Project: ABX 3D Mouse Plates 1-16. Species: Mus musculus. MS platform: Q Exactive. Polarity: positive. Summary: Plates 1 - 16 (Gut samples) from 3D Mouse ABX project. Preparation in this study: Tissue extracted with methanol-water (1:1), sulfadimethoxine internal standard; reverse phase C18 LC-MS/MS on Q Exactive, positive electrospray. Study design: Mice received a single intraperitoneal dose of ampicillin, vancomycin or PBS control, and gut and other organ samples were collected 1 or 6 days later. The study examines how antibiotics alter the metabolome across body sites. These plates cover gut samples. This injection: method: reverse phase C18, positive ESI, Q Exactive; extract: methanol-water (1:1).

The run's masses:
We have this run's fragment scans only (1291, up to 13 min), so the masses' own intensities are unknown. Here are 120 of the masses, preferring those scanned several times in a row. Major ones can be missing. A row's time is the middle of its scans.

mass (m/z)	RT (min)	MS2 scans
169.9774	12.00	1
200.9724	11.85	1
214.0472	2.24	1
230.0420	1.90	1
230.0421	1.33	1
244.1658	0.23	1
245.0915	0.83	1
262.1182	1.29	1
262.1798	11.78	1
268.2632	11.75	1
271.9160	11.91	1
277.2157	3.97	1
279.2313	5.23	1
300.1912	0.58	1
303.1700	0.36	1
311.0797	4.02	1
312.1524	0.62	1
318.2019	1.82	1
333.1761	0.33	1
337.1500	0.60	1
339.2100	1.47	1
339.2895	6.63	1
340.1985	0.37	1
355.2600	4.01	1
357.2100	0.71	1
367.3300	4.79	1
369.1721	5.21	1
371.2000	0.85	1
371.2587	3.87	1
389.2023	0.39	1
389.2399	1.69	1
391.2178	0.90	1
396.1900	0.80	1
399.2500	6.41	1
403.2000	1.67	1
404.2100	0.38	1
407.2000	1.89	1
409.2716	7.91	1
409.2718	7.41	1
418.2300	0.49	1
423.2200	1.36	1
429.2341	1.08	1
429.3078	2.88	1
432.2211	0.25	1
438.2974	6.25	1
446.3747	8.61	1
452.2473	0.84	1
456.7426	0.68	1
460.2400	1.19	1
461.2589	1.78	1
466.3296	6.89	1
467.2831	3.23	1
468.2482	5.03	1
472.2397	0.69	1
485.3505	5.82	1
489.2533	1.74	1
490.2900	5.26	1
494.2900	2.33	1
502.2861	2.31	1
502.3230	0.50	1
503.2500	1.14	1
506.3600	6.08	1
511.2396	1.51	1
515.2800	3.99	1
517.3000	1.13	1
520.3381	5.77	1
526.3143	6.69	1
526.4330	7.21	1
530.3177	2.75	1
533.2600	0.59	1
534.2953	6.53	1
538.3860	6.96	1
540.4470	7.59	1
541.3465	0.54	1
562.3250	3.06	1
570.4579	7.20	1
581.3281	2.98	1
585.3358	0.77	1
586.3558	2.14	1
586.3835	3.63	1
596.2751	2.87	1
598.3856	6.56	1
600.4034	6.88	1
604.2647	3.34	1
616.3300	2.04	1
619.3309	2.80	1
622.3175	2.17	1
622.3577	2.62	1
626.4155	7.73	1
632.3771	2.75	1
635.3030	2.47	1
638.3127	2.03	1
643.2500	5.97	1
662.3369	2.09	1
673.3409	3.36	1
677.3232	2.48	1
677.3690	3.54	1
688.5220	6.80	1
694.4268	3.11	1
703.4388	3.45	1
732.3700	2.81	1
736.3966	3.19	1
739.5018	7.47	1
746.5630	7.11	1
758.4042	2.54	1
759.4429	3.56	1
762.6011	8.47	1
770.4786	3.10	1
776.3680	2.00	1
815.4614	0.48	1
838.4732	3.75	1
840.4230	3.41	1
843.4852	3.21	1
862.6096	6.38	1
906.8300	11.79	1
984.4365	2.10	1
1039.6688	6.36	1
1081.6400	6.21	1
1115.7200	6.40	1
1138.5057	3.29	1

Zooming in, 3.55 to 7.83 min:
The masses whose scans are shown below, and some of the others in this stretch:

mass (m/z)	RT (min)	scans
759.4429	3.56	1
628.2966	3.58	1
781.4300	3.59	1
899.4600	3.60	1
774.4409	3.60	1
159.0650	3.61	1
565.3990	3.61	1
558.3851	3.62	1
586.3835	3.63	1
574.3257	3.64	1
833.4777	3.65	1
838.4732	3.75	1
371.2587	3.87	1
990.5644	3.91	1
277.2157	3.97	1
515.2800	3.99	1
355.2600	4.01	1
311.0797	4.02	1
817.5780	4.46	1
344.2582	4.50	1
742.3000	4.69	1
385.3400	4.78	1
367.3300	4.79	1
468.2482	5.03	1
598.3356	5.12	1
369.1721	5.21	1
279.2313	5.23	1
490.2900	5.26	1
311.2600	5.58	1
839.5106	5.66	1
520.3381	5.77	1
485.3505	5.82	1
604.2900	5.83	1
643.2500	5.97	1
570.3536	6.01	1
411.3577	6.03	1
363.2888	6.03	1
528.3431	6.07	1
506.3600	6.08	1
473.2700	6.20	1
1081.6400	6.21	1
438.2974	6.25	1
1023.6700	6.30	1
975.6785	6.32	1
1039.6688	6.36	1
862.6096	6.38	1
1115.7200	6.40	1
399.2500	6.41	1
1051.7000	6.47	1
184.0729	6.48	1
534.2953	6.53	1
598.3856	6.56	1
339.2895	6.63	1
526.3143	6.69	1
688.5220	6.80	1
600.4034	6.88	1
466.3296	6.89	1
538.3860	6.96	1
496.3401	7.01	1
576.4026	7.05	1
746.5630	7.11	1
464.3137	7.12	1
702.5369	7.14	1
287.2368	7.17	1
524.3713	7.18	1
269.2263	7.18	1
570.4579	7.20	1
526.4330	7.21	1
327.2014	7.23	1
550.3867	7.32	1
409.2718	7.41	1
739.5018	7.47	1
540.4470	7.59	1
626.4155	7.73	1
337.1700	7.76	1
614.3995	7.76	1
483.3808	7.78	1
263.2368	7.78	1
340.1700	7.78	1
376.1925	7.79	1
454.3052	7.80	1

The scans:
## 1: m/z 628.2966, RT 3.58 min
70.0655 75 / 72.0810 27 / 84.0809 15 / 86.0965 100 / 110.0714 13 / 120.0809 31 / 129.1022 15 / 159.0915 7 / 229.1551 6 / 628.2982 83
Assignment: Low-mass fragments fit 159.0915 C10H11N2+, 120.0809 C8H10N+, 110.0714 C5H8N3+, 86.0965 C5H12N+, 84.0809 C5H10N+, 72.0810 C4H10N+, 70.0655 C4H8N+. Formula: undetermined. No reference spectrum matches.

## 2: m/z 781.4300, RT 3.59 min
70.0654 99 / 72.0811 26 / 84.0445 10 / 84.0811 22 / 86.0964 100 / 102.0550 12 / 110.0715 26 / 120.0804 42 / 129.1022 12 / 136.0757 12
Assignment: Low-mass fragments fit 136.0757 C8H10NO+, 120.0804 C8H10N+, 110.0715 C5H8N3+, 102.0550 C4H8NO2+, 86.0964 C5H12N+, 84.0811 C5H10N+, 84.0445 C4H6NO+, 72.0811 C4H10N+, 70.0654 C4H8N+. Formula: undetermined. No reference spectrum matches.

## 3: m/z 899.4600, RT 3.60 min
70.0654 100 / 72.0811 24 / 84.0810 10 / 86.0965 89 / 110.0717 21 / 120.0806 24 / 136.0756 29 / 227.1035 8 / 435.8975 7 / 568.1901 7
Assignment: [M+Na]+ of C45H64N8O10; a weak lead is Spinorphin, CC(C)CC(N)C(=O)NC(C(=O)NC(C(=O)NC(Cc1ccc(O)cc1)C(=O)N1CCCC1C(=O)NC(Cc1c[nH]c2ccccc12)C(=O)NC(C(=O)O)C(C)O)C(C)C)C(C)C or something close to it. This ion alone may not settle the call.
Peak formulas, by exact mass:
70.0654 C4H8N+
72.0811 C4H10N+
84.0810 C5H10N+
86.0965 C5H12N+
110.0717 C5H8N3+
120.0806 C8H10N+
136.0756 C8H10NO+

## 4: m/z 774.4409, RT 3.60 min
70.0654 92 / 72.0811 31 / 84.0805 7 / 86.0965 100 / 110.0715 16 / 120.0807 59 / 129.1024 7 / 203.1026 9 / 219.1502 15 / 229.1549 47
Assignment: Tentative composition C38H60N7O10+. This scan alone may not settle the call.
Peak formulas, by exact mass:
70.0654 C4H8N+
72.0811 C4H10N+
84.0805 C5H10N+
86.0965 C5H12N+
110.0715 C5H8N3+
120.0807 C8H10N+
203.1026 C8H15N2O4+
219.1502 C13H19N2O+
229.1549 C11H21N2O3+

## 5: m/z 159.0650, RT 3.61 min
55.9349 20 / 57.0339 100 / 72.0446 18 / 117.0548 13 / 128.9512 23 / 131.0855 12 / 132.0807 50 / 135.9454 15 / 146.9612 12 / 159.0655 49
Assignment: Tentative composition C7H11O4+.

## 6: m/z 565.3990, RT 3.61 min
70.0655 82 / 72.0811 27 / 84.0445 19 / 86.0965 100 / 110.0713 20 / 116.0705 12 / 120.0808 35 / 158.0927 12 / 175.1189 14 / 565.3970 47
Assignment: Low-mass fragments fit 158.0927 C6H12N3O2+, 120.0808 C8H10N+, 116.0705 C5H10NO2+, 110.0713 C5H8N3+, 86.0965 C5H12N+, 84.0445 C4H6NO+, 72.0811 C4H10N+, 70.0655 C4H8N+. Formula: undetermined. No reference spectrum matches.

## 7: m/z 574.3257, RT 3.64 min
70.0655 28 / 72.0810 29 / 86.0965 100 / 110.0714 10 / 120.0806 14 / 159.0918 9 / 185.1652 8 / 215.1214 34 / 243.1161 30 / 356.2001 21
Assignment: Tentative composition C26H48N5O7S+.
Peak formulas, by exact mass:
70.0655 C4H8N+
72.0810 C4H10N+
86.0965 C5H12N+
110.0714 C5H8N3+
120.0806 C8H10N+
159.0918 C10H11N2+
185.1652 C10H21N2O+
215.1214 C10H19N2OS+
356.2001 C17H30N3O3S+

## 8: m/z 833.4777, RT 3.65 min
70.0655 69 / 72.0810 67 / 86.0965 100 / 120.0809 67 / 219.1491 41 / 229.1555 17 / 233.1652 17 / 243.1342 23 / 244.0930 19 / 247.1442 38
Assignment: C40H65N8O11+; most likely C40H64N8O11 as [M+H]+. No structure assigned. This scan alone may not settle the call.
Peak formulas, by exact mass:
70.0655 C4H8N+
72.0810 C4H10N+
86.0965 C5H12N+
120.0809 C8H10N+
219.1491 C13H19N2O+
229.1555 C11H21N2O3+
233.1652 C14H21N2O+
243.1342 C11H19N2O4+
244.0930 C9H14N3O5+
247.1442 C14H19N2O2+

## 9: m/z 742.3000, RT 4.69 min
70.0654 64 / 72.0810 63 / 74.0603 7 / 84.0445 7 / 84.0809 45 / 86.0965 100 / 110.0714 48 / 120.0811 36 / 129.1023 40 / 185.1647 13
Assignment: Low-mass fragments fit 120.0811 C8H10N+, 110.0714 C5H8N3+, 86.0965 C5H12N+, 84.0809 C5H10N+, 84.0445 C4H6NO+, 74.0603 C3H8NO+, 72.0810 C4H10N+, 70.0654 C4H8N+. Candidate ion formulas, none certain: C28H48N5O18+ 0.15. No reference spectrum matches.

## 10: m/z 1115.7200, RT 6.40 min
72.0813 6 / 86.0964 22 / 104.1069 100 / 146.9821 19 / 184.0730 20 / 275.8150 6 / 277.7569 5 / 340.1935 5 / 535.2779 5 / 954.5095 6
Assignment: Low-mass fragments fit 104.1069 C5H14NO+, 86.0964 C5H12N+, 72.0813 C4H10N+. Formula: undetermined. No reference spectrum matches.

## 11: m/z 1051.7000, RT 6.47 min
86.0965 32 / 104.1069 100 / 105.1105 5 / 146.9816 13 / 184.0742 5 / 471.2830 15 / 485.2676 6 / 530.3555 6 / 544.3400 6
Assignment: Low-mass fragments fit 104.1069 C5H14NO+, 86.0965 C5H12N+. Formula: undetermined. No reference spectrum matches.

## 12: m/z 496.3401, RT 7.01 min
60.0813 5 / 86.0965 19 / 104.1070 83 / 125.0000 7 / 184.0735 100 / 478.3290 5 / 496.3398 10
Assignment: lysophosphatidylcholine; LPC 16:0; C24H50NO7P; [M+H]+.
Peak formulas, by exact mass:
60.0813 C3H10N+
86.0965 C5H12N+
104.1070 C5H14NO+
125.0000 C2H6O4P+
184.0735 C5H15NO4P+
478.3290 C24H49NO6P+ (H2O lost)
496.3398 precursor

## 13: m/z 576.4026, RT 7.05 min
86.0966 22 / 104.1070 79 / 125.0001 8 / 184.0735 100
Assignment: Fragments are those of a lysophosphatidylcholine. Mass fits LPC 22:2, C30H58NO7P, as [M+H]+. The chain is known only by its carbons and double bonds.
Peak formulas, by exact mass:
86.0966 C5H12N+
104.1070 C5H14NO+
125.0001 C2H6O4P+
184.0735 C5H15NO4P+

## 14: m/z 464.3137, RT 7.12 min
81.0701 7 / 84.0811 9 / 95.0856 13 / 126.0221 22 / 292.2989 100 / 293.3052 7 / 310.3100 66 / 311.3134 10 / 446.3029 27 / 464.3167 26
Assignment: [M+H]+ of LPE O-18:2, C23H46NO6P.
Peak formulas, by exact mass:
81.0701 C6H9+
84.0811 C5H10N+
95.0856 C7H11+
292.2989 C20H38N+
310.3100 C20H40NO+
446.3029 C23H45NO5P+ (H2O lost)
464.3167 precursor

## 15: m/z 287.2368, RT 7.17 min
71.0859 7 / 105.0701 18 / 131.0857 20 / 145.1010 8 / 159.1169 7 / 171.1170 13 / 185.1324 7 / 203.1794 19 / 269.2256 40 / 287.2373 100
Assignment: The ion is C20H31O+.
Peak formulas, by exact mass:
71.0859 C5H11+
105.0701 C8H9+
131.0857 C10H11+
145.1010 C11H13+
159.1169 C12H15+
171.1170 C13H15+
185.1324 C14H17+
203.1794 C15H23+ (C5H8O lost)
269.2256 C20H29+ (H2O lost)
287.2373 precursor

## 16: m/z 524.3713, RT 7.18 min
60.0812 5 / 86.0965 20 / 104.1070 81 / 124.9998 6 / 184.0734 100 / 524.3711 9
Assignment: [M+H]+ of LPC 18:0, C26H54NO7P (rule-based lipid annotation).
Peak formulas, by exact mass:
60.0812 C3H10N+
86.0965 C5H12N+
104.1070 C5H14NO+
124.9998 C2H6O4P+
184.0734 C5H15NO4P+
524.3711 precursor

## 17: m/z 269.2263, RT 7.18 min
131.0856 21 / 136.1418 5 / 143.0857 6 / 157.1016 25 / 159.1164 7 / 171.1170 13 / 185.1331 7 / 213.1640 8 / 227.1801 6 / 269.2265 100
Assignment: The ion is C20H29+.
Peak formulas, by exact mass:
131.0856 C10H11+
143.0857 C11H11+
157.1016 C12H13+
159.1164 C12H15+
171.1170 C13H15+ (C7H14 lost)
185.1331 C14H17+ (C6H12 lost)
213.1640 C16H21+ (C4H8 lost)
227.1801 C17H23+ (C3H6 lost)
269.2265 precursor

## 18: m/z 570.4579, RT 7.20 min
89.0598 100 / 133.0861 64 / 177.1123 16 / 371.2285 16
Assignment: C29H64NO9+; most likely C29H60O9 as [M+NH4]+. No structure assigned. Likely class: Organooxygen compounds.
Structure candidates for C29H60O9 [M+NH4]+, most likely first:
CCCCCCCCCCCC(C)OCCOCCOCCOCCOCCOCCOCCOCCO: 0.26
CCCCCCCCCCCCCOCCOCCOCCOCCOCCOCCOCCOCCO: 0.14
CCCCCCCCCCC(CC)OCCOCCOCCOCCOCCOCCOCCOCCO (in silico): 0.04
CCCCCCC(CCCCCC)OCCOCCOCCOCCOCCOCCOCCOCCO (in silico): 0.03
other: 0.53
Peak formulas, by exact mass:
89.0598 C4H9O2+
133.0861 C6H13O3+
177.1123 C8H17O4+
371.2285 C16H35O9+

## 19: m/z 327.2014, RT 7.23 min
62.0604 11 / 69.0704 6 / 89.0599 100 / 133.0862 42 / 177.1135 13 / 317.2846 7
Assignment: C14H30O8, seen as [M+H]+; assigned to heptaethylene glycol, OCCOCCOCCOCCOCCOCCOCCO. Likely class: Organooxygen compounds.
Structure candidates for C14H30O8 [M+H]+, most likely first:
heptaethylene glycol, OCCOCCOCCOCCOCCOCCOCCO: 0.96
other: 0.04
Peak formulas, by exact mass:
69.0704 C5H9+
89.0599 C4H9O2+ (*CCOCCO)
133.0862 C6H13O3+ (*CCOCCOCCO)

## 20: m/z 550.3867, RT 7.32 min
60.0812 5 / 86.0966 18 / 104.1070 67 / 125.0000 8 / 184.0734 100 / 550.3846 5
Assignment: lysophosphatidylcholine; LPC 20:1; C28H56NO7P; [M+H]+.
Peak formulas, by exact mass:
60.0812 C3H10N+
86.0966 C5H12N+
104.1070 C5H14NO+
125.0000 C2H6O4P+
184.0734 C5H15NO4P+
550.3846 precursor

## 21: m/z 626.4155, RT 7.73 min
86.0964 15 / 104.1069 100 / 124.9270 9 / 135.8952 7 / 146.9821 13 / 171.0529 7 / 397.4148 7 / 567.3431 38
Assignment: Tentative composition C32H62NNaO7P+. Likely class: Glycerophospholipids.
Peak formulas, by exact mass:
86.0964 C5H12N+
104.1069 C5H14NO+
146.9821 C2H5NaO4P+
567.3431 C29H53NaO7P+ (C3H9N lost)

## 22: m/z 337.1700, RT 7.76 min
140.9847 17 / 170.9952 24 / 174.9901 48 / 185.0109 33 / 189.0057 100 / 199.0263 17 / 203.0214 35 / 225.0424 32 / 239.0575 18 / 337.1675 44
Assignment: Likely nickel adduct ion: NiC15H35O2S+.

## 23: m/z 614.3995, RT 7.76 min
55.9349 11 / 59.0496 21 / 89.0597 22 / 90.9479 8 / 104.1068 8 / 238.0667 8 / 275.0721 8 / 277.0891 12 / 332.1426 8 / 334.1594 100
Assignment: Low-mass fragments fit 104.1068 C5H14NO+, 89.0597 C4H9O2+, 59.0496 C3H7O+. Formula: undetermined. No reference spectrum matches.

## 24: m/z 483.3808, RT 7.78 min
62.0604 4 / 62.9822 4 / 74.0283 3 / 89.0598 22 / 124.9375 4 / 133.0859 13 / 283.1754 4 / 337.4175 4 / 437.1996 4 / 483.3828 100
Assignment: Tentative composition C30H52NaO3+. This scan alone may not settle the call.

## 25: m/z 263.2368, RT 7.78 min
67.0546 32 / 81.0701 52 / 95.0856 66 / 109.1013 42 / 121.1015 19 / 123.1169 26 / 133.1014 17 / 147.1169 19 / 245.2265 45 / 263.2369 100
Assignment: The ion is C18H31O+. Likely class: Fatty Acyls.
Peak formulas, by exact mass:
67.0546 C5H7+
81.0701 C6H9+
95.0856 C7H11+
109.1013 C8H13+
121.1015 C9H13+
123.1169 C9H15+
133.1014 C10H13+
147.1169 C11H15+
245.2265 C18H29+ (H2O lost)
263.2369 precursor

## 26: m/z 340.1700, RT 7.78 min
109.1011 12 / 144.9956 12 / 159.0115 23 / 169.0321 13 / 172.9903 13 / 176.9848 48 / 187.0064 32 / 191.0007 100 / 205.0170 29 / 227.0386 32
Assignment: Low-mass fragments fit 109.1011 C8H13+. Formula: undetermined. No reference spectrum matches.

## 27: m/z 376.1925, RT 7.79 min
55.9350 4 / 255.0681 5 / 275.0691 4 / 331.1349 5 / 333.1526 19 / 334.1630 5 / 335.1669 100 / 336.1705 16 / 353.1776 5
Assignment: Candidate ion formulas, none certain: C21H30NO3S+ 0.10. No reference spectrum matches.

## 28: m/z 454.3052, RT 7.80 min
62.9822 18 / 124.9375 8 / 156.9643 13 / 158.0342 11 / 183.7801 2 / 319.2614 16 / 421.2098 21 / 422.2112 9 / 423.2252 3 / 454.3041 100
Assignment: Formula: undetermined. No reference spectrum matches.

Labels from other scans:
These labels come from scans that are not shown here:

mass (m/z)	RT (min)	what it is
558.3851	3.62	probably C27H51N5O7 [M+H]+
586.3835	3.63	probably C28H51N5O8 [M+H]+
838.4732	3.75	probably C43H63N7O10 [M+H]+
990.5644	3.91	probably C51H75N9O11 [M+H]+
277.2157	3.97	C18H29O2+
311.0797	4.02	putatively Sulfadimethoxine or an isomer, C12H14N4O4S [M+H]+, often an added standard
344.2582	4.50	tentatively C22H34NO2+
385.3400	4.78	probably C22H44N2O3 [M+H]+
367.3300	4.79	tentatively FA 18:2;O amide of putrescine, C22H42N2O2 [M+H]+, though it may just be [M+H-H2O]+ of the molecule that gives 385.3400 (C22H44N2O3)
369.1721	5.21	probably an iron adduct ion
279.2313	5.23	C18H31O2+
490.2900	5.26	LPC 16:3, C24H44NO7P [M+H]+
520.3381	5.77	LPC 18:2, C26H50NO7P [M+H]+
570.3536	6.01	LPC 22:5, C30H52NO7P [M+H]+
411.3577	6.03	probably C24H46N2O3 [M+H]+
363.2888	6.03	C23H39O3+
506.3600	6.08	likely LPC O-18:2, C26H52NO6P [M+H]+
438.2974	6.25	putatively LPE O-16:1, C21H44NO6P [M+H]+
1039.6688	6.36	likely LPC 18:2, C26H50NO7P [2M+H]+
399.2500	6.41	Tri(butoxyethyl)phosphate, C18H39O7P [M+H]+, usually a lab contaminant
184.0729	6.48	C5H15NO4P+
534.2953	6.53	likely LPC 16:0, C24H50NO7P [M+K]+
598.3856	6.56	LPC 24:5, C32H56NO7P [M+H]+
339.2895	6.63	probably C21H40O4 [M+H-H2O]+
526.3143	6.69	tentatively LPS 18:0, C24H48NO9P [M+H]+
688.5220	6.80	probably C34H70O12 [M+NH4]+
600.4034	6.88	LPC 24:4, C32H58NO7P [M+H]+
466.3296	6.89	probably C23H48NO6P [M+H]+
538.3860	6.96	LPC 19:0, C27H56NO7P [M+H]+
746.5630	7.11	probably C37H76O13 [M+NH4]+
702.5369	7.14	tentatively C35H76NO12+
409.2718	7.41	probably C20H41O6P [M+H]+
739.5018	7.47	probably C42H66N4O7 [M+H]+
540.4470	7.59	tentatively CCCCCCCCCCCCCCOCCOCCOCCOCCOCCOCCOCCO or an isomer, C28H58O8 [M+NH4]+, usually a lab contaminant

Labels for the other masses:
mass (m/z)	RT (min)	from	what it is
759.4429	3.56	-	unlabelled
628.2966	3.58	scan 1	unlabelled
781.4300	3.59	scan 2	unlabelled
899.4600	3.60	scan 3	tentatively Spinorphin or an isomer, C45H64N8O10 [M+Na]+
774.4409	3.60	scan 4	tentatively C38H60N7O10+
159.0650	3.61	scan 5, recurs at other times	tentatively C7H11O4+ (perhaps background, or a peak's tail)
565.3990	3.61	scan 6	unlabelled
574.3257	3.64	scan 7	tentatively C26H48N5O7S+
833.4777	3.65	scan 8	probably C40H64N8O11 [M+H]+
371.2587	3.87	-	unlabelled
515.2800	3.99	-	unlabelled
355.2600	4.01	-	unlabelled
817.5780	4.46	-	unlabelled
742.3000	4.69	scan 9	unlabelled
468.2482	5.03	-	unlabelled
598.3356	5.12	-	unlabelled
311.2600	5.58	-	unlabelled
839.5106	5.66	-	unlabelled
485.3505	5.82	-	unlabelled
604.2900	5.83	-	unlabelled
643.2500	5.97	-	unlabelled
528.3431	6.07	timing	probably [M+Na]+ of the molecule that gives 506.3600 (likely LPC O-18:2)
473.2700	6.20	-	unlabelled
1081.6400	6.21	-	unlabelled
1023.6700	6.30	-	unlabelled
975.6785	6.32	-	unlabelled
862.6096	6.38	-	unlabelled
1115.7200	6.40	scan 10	unlabelled
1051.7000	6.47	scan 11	unlabelled
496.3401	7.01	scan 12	LPC 16:0, C24H50NO7P [M+H]+
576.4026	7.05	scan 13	LPC 22:2, C30H58NO7P [M+H]+
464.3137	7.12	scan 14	LPE O-18:2, C23H46NO6P [M+H]+
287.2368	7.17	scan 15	C20H31O+
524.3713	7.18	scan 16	LPC 18:0, C26H54NO7P [M+H]+
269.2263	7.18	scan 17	C20H29+
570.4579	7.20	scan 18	probably C29H60O9 [M+NH4]+
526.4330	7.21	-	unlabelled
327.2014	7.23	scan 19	heptaethylene glycol, C14H30O8 [M+H]+, usually a lab contaminant
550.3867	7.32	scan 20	LPC 20:1, C28H56NO7P [M+H]+
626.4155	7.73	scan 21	tentatively C32H62NNaO7P+
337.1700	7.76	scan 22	probably a nickel adduct ion
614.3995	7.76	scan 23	unlabelled
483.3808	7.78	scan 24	tentatively C30H52NaO3+
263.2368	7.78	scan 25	C18H31O+
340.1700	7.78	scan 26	unlabelled
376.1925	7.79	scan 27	unlabelled
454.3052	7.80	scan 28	unlabelled

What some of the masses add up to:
- At 6.08 min, 2 masses probably come from one molecule, likely LPC O-18:2 (C26H52NO6P): 506.3600 [M+H]+ and 528.3431 [M+Na]+.